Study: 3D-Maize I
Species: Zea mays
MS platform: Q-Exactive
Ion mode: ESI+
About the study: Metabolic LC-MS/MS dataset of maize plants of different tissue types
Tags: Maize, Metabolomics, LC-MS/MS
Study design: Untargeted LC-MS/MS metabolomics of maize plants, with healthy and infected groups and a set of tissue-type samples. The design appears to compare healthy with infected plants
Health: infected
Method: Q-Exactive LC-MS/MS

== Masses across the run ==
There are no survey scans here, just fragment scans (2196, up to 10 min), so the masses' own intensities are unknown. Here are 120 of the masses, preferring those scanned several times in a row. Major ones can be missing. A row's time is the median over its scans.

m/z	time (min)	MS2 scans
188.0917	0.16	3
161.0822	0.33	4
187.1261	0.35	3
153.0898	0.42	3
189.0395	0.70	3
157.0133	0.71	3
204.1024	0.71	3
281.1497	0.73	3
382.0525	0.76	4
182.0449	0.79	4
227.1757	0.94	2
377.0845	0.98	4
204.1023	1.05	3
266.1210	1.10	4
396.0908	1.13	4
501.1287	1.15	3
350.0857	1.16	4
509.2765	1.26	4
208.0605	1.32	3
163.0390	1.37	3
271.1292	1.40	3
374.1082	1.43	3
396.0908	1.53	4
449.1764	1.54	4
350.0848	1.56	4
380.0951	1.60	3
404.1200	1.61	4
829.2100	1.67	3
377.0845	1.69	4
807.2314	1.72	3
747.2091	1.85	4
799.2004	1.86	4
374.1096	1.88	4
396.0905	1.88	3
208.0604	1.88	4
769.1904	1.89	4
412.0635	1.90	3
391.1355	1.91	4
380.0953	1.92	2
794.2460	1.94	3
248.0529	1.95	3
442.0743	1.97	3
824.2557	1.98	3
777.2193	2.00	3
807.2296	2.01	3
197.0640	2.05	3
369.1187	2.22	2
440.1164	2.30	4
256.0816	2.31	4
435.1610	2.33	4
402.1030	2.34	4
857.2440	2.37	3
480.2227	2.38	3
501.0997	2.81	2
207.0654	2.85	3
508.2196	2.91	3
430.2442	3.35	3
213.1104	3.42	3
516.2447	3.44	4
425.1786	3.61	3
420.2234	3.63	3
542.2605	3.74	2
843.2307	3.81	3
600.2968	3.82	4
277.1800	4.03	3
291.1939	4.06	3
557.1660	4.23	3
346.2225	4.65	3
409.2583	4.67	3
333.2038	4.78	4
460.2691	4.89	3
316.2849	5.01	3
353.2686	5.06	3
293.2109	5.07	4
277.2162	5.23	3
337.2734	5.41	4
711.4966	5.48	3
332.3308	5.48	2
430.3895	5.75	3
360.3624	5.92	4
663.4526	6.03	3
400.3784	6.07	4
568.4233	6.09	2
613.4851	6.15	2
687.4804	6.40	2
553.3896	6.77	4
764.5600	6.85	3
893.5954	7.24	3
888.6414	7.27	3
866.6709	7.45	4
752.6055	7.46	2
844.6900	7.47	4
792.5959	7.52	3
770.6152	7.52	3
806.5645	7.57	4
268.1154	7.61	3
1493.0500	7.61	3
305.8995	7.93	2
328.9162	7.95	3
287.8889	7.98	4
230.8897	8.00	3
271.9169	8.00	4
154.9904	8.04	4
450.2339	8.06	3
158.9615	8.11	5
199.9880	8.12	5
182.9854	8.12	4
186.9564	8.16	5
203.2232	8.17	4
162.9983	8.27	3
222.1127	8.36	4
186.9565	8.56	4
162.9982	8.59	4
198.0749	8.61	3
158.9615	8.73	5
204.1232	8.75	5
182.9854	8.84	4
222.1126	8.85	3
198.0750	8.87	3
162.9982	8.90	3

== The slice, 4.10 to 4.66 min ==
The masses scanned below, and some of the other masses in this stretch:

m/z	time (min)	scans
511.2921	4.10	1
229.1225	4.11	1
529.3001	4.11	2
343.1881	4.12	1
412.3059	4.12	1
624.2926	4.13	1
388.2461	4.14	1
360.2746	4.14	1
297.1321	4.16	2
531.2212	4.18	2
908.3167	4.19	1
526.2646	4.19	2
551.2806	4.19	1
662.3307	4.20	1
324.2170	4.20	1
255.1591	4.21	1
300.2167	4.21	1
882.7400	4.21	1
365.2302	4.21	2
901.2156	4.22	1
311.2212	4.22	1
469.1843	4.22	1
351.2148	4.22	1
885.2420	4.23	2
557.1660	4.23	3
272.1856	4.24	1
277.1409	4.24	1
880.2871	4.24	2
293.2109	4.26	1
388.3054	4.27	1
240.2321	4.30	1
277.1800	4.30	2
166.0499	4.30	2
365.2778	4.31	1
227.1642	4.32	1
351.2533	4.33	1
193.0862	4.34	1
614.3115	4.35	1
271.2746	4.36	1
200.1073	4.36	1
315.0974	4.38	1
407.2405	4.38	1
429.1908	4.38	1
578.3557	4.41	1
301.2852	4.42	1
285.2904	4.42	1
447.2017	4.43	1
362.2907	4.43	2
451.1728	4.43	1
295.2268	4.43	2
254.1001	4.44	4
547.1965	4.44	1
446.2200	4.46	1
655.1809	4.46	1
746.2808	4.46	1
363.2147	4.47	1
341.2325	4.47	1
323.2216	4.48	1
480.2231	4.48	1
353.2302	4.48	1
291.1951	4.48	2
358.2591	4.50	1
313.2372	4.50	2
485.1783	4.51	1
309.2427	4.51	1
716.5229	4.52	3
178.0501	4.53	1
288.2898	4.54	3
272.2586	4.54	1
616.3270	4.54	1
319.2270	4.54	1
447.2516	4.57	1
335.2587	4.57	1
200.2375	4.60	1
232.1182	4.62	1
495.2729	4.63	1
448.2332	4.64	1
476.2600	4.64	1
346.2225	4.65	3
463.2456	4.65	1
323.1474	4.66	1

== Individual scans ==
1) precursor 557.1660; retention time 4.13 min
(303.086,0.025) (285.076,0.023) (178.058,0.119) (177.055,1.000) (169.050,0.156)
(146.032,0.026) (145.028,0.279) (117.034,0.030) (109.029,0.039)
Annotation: The ion is C28H29O12+. (p = 0.91).
Annotated peaks: 177.055 = C10H9O3+; 169.050 = C8H9O4+; 145.028 = C9H5O2+

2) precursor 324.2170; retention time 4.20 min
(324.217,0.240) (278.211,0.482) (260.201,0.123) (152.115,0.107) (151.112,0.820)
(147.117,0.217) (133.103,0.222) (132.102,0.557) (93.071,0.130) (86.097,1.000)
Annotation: Putatively JA-L-Ile (C18H29NO4, [M+H]+): CCC=CCC1C(=O)CCC1CC(=O)NC(C(=O)O)C(C)CC Isomers are not excluded.
Annotated peaks: 324.217 = precursor; 278.211 = C17H28NO2+; 260.201 = C17H26NO+; 151.112 = C10H15O+; 147.117 = C11H15+; 132.102 = C6H14NO2+; 93.071 = C7H9+; 86.097 = C5H12N+

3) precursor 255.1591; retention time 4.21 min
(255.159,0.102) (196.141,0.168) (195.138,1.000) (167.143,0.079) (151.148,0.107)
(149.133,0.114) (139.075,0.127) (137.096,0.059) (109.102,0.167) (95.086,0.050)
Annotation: The ion is C14H23O4+. (p = 0.99).
Annotated peaks: 255.159 = precursor; 195.138 = C12H19O2+; 167.143 = C11H19O+; 151.148 = C11H19+; 149.133 = C11H17+; 139.075 = C8H11O2+; 137.096 = C9H13O+; 109.102 = C8H13+; 95.086 = C7H11+

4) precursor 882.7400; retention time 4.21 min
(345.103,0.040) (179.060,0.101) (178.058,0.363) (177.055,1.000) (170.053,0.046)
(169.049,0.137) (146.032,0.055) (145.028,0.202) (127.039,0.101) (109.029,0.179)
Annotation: Fragments with one fitting formula: 127.039 C6H7O3+, 109.029 C6H5O2+.

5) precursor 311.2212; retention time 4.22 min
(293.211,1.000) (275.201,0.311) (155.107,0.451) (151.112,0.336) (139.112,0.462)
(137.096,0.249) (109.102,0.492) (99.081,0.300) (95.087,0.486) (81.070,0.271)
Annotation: The ion is C18H31O4+. (p = 1.00).
Annotated peaks: 293.211 = C18H29O3+; 275.201 = C18H27O2+; 155.107 = C9H15O2+; 151.112 = C10H15O+; 139.112 = C9H15O+; 137.096 = C9H13O+; 109.102 = C8H13+; 99.081 = C6H11O+; 81.070 = C6H9+

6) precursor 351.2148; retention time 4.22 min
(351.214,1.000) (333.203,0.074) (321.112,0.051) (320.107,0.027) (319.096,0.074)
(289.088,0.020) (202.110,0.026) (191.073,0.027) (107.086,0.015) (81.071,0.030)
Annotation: Tentative composition C18H32NaO5+.

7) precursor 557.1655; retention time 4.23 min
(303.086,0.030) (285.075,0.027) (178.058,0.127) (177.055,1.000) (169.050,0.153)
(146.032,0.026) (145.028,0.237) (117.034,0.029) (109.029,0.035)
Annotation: The ion is C28H29O12+. (p = 0.91). Class: Cinnamic acids and derivatives.
Annotated peaks: 177.055 = C10H9O3+; 169.050 = C8H9O4+; 145.028 = C9H5O2+

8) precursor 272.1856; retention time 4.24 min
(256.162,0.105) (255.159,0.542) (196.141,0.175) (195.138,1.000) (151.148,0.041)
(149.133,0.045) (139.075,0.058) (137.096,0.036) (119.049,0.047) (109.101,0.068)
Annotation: Likely formula C14H22O4 ([M+NH4]+, ion C14H26NO4+). (p = 0.99).
Annotated peaks: 255.159 = C14H23O4+; 195.138 = C12H19O2+; 151.148 = C11H19+; 149.133 = C11H17+; 139.075 = C8H11O2+; 119.049 = C8H7O+; 109.101 = C8H13+
Candidates for C14H22O4 [M+NH4]+, with the chance of each: 17% CCC1(C(C)C)OC(=O)C(=C(C)OC(C)=O)C1C; 6% CC(C)(C)CC(C)(C)C1=CC(=O)OC1CC(=O)O; 5% CCC1(CC)OC(=O)C(=C(C)OC(C)=O)C1(C)C; 72% something else

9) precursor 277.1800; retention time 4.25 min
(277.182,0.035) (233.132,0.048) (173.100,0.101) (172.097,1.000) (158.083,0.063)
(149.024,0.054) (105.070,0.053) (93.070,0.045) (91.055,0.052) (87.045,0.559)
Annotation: Tentative composition C17H25O3+. A better scan would help confirm this. Much of the strong signal is not assigned to this ion.

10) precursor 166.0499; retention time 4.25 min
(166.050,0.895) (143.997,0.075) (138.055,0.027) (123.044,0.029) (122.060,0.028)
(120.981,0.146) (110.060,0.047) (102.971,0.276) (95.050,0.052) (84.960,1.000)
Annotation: Reads as calcium adduct ion (CaC2H12N3O3+). (p = 0.59)

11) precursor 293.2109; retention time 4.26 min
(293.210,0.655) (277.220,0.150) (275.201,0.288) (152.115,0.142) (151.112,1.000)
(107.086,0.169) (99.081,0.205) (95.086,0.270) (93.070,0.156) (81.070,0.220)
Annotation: The ion is C18H29O3+. (p = 1.00).
Annotated peaks: 293.210 = precursor; 275.201 = C18H27O2+; 151.112 = C10H15O+; 107.086 = C8H11+; 99.081 = C6H11O+; 95.086 = C7H11+; 93.070 = C7H9+; 81.070 = C6H9+
Candidates for C18H28O3 [M+H]+, with the chance of each: 12% CCCCCc1ccc(C=CCCCCCCC(=O)O)o1 (in silico); 88% something else

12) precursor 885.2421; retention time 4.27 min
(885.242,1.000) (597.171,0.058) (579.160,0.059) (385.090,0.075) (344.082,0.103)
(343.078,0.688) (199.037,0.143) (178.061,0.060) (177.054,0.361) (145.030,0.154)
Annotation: Tentatively COc1cc(C=CC(=O)OCC2OC(COC(C)=O)(OC3OC(COC(C)=O)C(O)C(OC(C)=O)C3OC(C)=O)C(OC(=O)C=Cc3ccc(O)c(OC)c3)C2O)ccc1O or a related isomer (C40H46O21, [M+Na]+). (p = 0.53). Class: Carboxylic acids and derivatives.
Annotated peaks: 885.242 = precursor; 385.090 = C18H18NaO8+; 343.078 = C16H16NaO7+; 199.037 = C10H8NaO3+; 177.054 = C10H9O3+

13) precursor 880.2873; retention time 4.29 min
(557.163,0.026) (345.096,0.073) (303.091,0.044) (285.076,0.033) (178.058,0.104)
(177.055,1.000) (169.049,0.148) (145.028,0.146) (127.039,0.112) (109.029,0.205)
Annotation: Comes out with scan 12, and the two masses fit one molecule, C40H46O21, as [M+Na]+ there and [M+NH4]+ here. Tentatively COc1cc(C=CC(=O)OCC2OC(COC(C)=O)(OC3OC(COC(C)=O)C(O)C(OC(C)=O)C3OC(C)=O)C(OC(=O)C=Cc3ccc(O)c(OC)c3)C2O)ccc1O or a related isomer (C40H46O21, [M+NH4]+). (p = 0.53).
Annotated peaks: 345.096 = C18H17O7+; 177.055 = C10H9O3+; 169.049 = C8H9O4+; 145.028 = C9H5O2+; 127.039 = C6H7O3+; 109.029 = C6H5O2+

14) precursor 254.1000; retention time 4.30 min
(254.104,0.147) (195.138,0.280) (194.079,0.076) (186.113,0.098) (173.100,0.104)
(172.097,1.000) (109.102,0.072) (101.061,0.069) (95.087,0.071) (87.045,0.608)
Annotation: Likely formula C10H17NO5 ([M+Na]+, ion C10H17NNaO5+). This ion alone may not settle the call. (p = 0.91).
Annotated peaks: 194.079 = C8H13NNaO3+; 186.113 = C9H16NO3+; 172.097 = C8H14NO3+; 109.102 = C8H13+; 87.045 = C4H7O2+

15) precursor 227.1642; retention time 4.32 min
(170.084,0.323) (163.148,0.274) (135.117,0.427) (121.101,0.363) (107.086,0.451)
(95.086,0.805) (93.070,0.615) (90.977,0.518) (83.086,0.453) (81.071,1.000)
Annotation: The ion is C13H23O3+. (p = 1.00).
Annotated peaks: 163.148 = C12H19+; 135.117 = C10H15+; 121.101 = C9H13+; 107.086 = C8H11+; 95.086 = C7H11+; 93.070 = C7H9+; 83.086 = C6H11+; 81.071 = C6H9+

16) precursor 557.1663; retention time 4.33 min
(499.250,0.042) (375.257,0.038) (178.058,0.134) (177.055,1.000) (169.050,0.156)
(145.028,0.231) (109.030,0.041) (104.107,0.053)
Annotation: The ion is C28H29O12+. (p = 0.91).
Annotated peaks: 177.055 = C10H9O3+; 169.050 = C8H9O4+; 145.028 = C9H5O2+

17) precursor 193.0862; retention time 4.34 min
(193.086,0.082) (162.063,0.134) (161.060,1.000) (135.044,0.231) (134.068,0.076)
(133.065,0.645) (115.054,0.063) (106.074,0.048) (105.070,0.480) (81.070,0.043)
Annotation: Level 2: Sinapyl alcohol | C11H14O4 | [M+H-H2O]+ | COc1cc(C=CCO)cc(OC)c1O.
Annotated peaks: 193.086 = precursor; 161.060 = C10H9O2+; 135.044 = C8H7O2+; 133.065 = C9H9O+; 115.054 = C9H7+; 105.070 = C8H9+; 81.070 = C6H9+

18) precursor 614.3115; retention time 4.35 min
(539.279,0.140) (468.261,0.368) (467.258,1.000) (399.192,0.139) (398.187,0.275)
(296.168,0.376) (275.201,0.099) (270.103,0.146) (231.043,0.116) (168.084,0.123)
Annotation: Mass differences fit C2H5NO2 to 539.279.

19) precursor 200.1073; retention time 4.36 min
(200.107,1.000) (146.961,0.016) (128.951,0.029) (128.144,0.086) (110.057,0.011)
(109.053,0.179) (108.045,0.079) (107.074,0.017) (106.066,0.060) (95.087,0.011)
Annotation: Likely formula C13H13NO ([M+H]+, ion C13H14NO+). (p = 0.93). Class: Benzene and substituted derivatives.
Annotated peaks: 200.107 = precursor; 109.053 = C6H7NO+•; 108.045 = C6H6NO+; 106.066 = C7H8N+

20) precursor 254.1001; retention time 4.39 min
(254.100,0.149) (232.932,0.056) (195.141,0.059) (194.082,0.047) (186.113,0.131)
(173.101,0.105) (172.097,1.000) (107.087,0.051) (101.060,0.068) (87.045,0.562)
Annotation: Likely formula C10H17NO5 ([M+Na]+, ion C10H17NNaO5+). This ion alone may not settle the call. (p = 0.91).
Annotated peaks: 254.100 = precursor; 194.082 = C10H12NO3+; 186.113 = C9H16NO3+; 172.097 = C8H14NO3+; 101.060 = C5H9O2+; 87.045 = C4H7O2+

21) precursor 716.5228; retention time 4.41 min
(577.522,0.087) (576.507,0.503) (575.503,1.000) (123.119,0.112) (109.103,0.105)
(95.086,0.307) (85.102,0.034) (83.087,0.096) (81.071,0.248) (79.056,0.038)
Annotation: PE 34:2, C39H74NO8P, [M+H]+; phosphatidylethanolamine by its class-specific fragments. Only the total of carbons and double bonds is known.
Annotated peaks: 577.522 = C37H69O4+; 575.503 = C37H67O4+; 95.086 = C7H11+

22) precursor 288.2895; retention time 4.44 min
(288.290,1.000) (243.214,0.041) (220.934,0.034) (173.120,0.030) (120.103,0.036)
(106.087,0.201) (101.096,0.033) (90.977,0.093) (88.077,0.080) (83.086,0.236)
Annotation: The ion is C17H38NO2+. (p = 0.97).
Annotated peaks: 288.290 = precursor; 101.096 = C6H13O+; 83.086 = C6H11+

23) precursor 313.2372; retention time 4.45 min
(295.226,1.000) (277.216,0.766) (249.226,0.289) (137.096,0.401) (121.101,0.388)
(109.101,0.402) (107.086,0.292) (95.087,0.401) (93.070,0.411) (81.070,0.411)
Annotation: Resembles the [M+H-H2O]+ spectrum of FA 18:2;O3 (m/z 311.2217); the precursor differs by +H2. Ion formula C18H33O4+. Treat the relationship as a lead only.
Annotated peaks: 295.226 = C18H31O3+; 277.216 = C18H29O2+; 137.096 = C9H13O+; 121.101 = C9H13+; 109.101 = C8H13+; 107.086 = C8H11+; 93.070 = C7H9+; 81.070 = C6H9+

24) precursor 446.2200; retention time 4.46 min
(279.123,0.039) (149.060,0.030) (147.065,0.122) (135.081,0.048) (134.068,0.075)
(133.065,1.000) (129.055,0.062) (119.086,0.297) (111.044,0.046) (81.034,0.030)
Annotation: Best formula C24H28O7 as [M+NH4]+; not identified further.
Annotated peaks: 147.065 = C6H11O4+; 135.081 = C9H11O+; 133.065 = C9H9O+; 129.055 = C6H9O3+; 119.086 = C9H11+; 111.044 = C6H7O2+

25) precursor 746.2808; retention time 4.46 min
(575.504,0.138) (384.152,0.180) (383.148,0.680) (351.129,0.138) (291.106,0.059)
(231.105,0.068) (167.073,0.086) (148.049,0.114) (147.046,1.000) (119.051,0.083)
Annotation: Likely formula C40H40O13 ([M+NH4]+, ion C40H44NO13+). Much of the strong signal is not assigned to this ion.

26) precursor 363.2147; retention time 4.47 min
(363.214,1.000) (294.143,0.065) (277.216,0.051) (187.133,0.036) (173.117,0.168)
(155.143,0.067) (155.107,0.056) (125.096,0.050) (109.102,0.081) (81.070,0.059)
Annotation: The ion is C19H32NaO5+. This ion alone may not settle the call. (p = 0.96).
Annotated peaks: 363.214 = precursor; 277.216 = C18H29O2+; 187.133 = C10H19O3+; 173.117 = C9H17O3+; 155.143 = C10H19O+; 155.107 = C9H15O2+; 125.096 = C8H13O+; 109.102 = C8H13+; 81.070 = C6H9+

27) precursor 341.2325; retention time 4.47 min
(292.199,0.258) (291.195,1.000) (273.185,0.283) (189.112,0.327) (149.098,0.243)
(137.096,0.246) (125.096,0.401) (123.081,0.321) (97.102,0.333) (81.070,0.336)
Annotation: The ion is C19H33O5+. (p = 0.99).
Annotated peaks: 291.195 = C18H27O3+; 273.185 = C18H25O2+; 189.112 = C9H17O4+; 137.096 = C9H13O+; 125.096 = C8H13O+; 123.081 = C8H11O+; 97.102 = C7H13+; 81.070 = C6H9+

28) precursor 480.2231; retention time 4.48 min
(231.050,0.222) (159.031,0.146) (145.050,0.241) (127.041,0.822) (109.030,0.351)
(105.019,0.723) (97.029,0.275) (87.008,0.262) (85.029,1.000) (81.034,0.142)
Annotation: Likely formula C24H30O9 ([M+NH4]+, ion C24H34NO9+). (p = 0.84).
Annotated peaks: 231.050 = C9H11O7+; 159.031 = C9H5NO2+•; 145.050 = C6H9O4+; 105.019 = C3H5O4+; 97.029 = C5H5O2+; 87.008 = C3H3O3+; 85.029 = C4H5O2+; 81.034 = C5H5O+
Candidates for C24H30O9 [M+NH4]+, with the chance of each: 6% CCOC(=O)OCC1OC(Oc2ccccc2Cc2ccc(CCO)cc2)C(O)C(O)C1O; 5% Cc1cc(OC2OC(COC(=O)CC(=O)O)C(O)C(O)C2O)c2c(C)ccc(C(C)C)c2c1 (in silico); 89% something else

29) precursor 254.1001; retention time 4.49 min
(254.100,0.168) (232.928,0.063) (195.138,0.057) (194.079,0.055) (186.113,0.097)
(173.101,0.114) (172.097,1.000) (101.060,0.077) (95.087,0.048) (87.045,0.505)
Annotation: Likely formula C10H17NO5 ([M+Na]+, ion C10H17NNaO5+). This ion alone may not settle the call. (p = 0.91).
Annotated peaks: 254.100 = precursor; 194.079 = C8H13NNaO3+; 186.113 = C9H16NO3+; 172.097 = C8H14NO3+; 101.060 = C5H9O2+; 87.045 = C4H7O2+

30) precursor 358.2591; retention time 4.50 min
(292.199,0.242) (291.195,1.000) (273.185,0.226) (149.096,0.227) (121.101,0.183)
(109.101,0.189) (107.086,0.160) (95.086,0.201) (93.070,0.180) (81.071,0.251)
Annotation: Likely formula C19H32O5 ([M+NH4]+, ion C19H36NO5+). (p = 0.98).
Annotated peaks: 291.195 = C18H27O3+; 273.185 = C18H25O2+; 149.096 = C10H13O+; 121.101 = C9H13+; 109.101 = C8H13+; 107.086 = C8H11+; 95.086 = C7H11+; 93.070 = C7H9+; 81.071 = C6H9+

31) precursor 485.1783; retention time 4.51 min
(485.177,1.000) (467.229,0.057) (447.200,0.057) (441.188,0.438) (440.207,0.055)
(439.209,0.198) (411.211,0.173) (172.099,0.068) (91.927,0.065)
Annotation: Appears at about the same time as scan 28, and together they fit one molecule, C24H30O9, as [M+NH4]+ there and [M+Na]+ here. So this ion is probably C24H30NaO9+.

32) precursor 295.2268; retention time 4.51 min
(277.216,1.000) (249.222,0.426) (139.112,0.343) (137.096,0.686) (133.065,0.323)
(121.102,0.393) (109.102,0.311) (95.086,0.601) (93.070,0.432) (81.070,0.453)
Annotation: C18H30O3, [M+H]+: FA 18:3;O or an isomer (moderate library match).
Annotated peaks: 277.216 = C18H29O2+; 249.222 = C17H29O+; 137.096 = C9H13O+; 121.102 = C9H13+; 109.102 = C8H13+; 95.086 = C7H11+; 93.070 = C7H9+; 81.070 = C6H9+

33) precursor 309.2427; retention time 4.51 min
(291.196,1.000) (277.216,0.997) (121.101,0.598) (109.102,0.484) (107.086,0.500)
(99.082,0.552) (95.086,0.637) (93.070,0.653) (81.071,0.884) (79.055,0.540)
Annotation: The ion is C19H33O3+.

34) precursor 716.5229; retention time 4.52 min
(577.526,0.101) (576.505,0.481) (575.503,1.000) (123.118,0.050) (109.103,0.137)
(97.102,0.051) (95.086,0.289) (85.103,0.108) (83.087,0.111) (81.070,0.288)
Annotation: [M+H]+ of PE 34:2, C39H74NO8P (rule-based lipid annotation). Sum composition; the individual chains are not resolved.
Annotated peaks: 575.503 = C37H67O4+; 95.086 = C7H11+; 81.070 = C6H9+

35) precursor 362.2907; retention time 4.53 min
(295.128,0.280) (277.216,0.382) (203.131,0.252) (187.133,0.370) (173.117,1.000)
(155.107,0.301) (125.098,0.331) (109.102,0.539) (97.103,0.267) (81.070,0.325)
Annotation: Likely formula C19H36O5 ([M+NH4]+, ion C19H40NO5+). (p = 0.94). Class: Fatty Acyls.
Annotated peaks: 277.216 = C18H29O2+; 187.133 = C10H19O3+; 173.117 = C9H17O3+; 155.107 = C9H15O2+; 109.102 = C8H13+; 81.070 = C6H9+

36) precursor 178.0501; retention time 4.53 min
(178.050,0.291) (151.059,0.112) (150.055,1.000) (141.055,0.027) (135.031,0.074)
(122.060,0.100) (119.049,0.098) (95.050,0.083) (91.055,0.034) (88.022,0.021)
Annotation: The ion is C9H8NO3+. (p = 1.00).
Annotated peaks: 178.050 = precursor; 150.055 = C8H8NO2+; 122.060 = C7H8NO+; 119.049 = C8H7O+; 95.050 = C6H7O+

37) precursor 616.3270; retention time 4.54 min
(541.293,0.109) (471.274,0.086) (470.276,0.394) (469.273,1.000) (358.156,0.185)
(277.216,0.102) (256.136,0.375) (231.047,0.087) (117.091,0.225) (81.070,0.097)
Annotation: Fragments with one fitting formula: 117.091 C6H13O2+, 81.070 C6H9+.

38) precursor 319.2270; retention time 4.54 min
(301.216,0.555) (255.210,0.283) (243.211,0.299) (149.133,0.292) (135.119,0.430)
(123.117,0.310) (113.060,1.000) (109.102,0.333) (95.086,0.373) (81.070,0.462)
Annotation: The ion is C20H31O3+. (p = 1.00).
Annotated peaks: 301.216 = C20H29O2+; 255.210 = C19H27+; 243.211 = C18H27+; 149.133 = C11H17+; 123.117 = C9H15+; 113.060 = C6H9O2+; 109.102 = C8H13+; 95.086 = C7H11+; 81.070 = C6H9+

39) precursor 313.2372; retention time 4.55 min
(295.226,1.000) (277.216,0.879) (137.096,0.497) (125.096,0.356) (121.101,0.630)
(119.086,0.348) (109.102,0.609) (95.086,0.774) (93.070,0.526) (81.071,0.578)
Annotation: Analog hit: FA 18:2;O3 | [M+H-H2O]+ | delta +2.0157 | +H2. That gives C18H33O4+. The link is tentative.
Annotated peaks: 295.226 = C18H31O3+; 277.216 = C18H29O2+; 137.096 = C9H13O+; 125.096 = C8H13O+; 121.101 = C9H13+; 119.086 = C9H11+; 109.102 = C8H13+; 95.086 = C7H11+; 93.070 = C7H9+; 81.071 = C6H9+

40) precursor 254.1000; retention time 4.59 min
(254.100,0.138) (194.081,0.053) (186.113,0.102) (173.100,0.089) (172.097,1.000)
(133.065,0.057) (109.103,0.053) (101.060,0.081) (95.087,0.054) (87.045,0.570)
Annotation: Likely formula C10H17NO5 ([M+Na]+, ion C10H17NNaO5+). This ion alone may not settle the call. (p = 0.91).
Annotated peaks: 254.100 = precursor; 194.081 = C10H12NO3+; 186.113 = C9H16NO3+; 172.097 = C8H14NO3+; 133.065 = C9H9O+; 101.060 = C5H9O2+; 87.045 = C4H7O2+

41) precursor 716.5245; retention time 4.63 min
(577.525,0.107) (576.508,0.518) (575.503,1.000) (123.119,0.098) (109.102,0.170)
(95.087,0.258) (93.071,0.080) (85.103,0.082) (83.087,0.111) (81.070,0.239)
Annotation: Level 3: PE 34:2 | C39H74NO8P | [M+H]+.
Annotated peaks: 575.503 = C37H67O4+; 109.102 = C8H13+; 93.071 = C7H9+; 81.070 = C6H9+

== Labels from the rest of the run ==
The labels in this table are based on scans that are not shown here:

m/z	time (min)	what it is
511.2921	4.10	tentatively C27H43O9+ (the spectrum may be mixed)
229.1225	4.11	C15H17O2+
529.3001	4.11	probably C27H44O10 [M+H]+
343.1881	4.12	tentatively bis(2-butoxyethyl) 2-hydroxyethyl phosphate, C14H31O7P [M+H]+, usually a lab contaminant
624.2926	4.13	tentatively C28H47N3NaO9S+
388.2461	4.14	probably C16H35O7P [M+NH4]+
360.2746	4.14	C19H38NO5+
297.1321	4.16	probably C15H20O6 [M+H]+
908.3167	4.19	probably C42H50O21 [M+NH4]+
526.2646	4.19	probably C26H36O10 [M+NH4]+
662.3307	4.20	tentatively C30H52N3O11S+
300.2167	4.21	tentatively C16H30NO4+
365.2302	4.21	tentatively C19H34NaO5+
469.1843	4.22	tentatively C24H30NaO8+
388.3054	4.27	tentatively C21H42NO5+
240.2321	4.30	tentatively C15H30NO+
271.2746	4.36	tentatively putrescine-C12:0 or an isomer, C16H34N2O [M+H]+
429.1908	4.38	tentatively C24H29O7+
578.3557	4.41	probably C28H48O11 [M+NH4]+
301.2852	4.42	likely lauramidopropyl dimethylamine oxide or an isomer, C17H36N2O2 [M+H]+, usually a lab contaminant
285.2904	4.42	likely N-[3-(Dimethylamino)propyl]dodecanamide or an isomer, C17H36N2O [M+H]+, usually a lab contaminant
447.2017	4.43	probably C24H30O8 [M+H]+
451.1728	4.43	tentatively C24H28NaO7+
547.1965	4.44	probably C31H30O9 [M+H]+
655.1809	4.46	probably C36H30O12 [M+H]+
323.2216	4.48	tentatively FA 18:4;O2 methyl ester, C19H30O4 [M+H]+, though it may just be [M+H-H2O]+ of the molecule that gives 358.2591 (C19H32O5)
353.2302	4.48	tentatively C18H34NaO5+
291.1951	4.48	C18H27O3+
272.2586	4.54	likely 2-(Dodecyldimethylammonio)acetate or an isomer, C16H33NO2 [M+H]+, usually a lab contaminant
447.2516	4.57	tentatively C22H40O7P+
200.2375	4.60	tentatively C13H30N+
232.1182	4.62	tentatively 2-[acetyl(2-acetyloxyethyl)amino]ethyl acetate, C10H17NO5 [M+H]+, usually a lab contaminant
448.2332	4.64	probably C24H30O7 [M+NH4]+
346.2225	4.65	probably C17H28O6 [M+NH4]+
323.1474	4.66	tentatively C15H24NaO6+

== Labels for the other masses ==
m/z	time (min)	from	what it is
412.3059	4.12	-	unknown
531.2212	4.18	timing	probably [M+Na]+ of the molecule that gives 526.2646 (C26H36O10)
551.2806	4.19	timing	probably [M+Na]+ of the molecule that gives 529.3001 (C27H44O10)
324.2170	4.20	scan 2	putatively JA-L-Ile or an isomer, C18H29NO4 [M+H]+
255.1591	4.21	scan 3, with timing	probably [M+H]+ of the molecule that gives 272.1856 (C14H22O4)
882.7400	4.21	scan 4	unknown
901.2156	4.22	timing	probably [M+K]+ of the molecule that gives 880.2871 (C40H46O21)
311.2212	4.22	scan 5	C18H31O4+
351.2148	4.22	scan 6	tentatively C18H32NaO5+
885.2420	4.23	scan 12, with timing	probably [M+Na]+ of the molecule that gives 880.2871 (C40H46O21)
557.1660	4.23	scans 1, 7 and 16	C28H29O12+
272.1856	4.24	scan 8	probably C14H22O4 [M+NH4]+
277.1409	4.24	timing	probably [M+Na]+ of the molecule that gives 272.1856 (C14H22O4)
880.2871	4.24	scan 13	tentatively COc1cc(C=CC(=O)OCC2OC(COC(C)=O)(OC3OC(COC(C)=O)C(O)C(OC(C)=O)C3OC(C)=O)C(OC(=O)C=Cc3ccc(O)c(OC)c3)C2O)ccc1O or an isomer, C40H46O21 [M+NH4]+
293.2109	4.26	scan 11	C18H29O3+
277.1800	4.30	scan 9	tentatively C17H25O3+ (the spectrum may be mixed)
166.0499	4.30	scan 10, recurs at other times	probably a calcium adduct ion (perhaps background, or a peak's tail)
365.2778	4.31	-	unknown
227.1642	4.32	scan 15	C13H23O3+
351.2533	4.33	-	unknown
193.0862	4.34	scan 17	putatively Sinapyl alcohol, C11H14O4 [M+H-H2O]+
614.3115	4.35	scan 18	unknown
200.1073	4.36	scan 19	probably C13H13NO [M+H]+
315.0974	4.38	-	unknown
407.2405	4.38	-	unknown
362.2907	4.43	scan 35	probably C19H36O5 [M+NH4]+
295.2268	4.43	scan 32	tentatively FA 18:3;O or an isomer, C18H30O3 [M+H]+
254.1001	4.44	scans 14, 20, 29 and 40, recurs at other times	probably C10H17NO5 [M+Na]+ (perhaps background, or a peak's tail)
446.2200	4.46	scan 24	probably C24H28O7 [M+NH4]+
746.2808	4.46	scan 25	probably C40H40O13 [M+NH4]+ (the spectrum may be mixed)
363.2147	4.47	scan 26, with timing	probably [M+Na]+ of the molecule that gives 358.2591 (C19H32O5)
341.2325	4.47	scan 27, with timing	probably [M+H]+ of the molecule that gives 358.2591 (C19H32O5)
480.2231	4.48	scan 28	probably C24H30O9 [M+NH4]+
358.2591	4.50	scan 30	probably C19H32O5 [M+NH4]+
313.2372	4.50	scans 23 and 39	C18H33O4+
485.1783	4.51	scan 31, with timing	probably [M+Na]+ of the molecule that gives 480.2231 (C24H30O9)
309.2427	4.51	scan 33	probably C19H33O3+
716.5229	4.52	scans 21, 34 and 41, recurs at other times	PE 34:2, C39H74NO8P [M+H]+ (perhaps background, or a peak's tail)
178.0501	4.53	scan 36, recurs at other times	C9H8NO3+ (perhaps background, or a peak's tail)
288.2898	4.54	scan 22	C17H38NO2+
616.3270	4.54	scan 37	unknown
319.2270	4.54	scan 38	C20H31O3+
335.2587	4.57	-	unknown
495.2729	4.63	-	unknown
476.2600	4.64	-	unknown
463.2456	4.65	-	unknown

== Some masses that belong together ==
- At 4.11 min, 2 masses probably come from one molecule, C27H44O10: 529.3001 [M+H]+ and 551.2806 [M+Na]+.
- At 4.19 min, 2 masses probably come from one molecule, C26H36O10: 526.2646 [M+NH4]+ and 531.2212 [M+Na]+.
- At 4.24 min, 3 masses probably come from one molecule, C14H22O4: 272.1856 [M+NH4]+, 255.1591 [M+H]+ and 277.1409 [M+Na]+.
- At 4.24 min, 3 masses probably come from one molecule, tentatively COc1cc(C=CC(=O)OCC2OC(COC(C)=O)(OC3OC(COC(C)=O)C(O)C(OC(C)=O)C3OC(C)=O)C(OC(=O)C=Cc3ccc(O)c(OC)c3)C2O)ccc1O or an isomer (C40H46O21): 880.2871 [M+NH4]+, 885.2420 [M+Na]+ and 901.2156 [M+K]+.
- At 4.48 min, 2 masses probably come from one molecule, C24H30O9: 480.2231 [M+NH4]+ and 485.1783 [M+Na]+.
- At 4.50 min, 3 masses probably come from one molecule, C19H32O5: 358.2591 [M+NH4]+, 341.2325 [M+H]+ and 363.2147 [M+Na]+.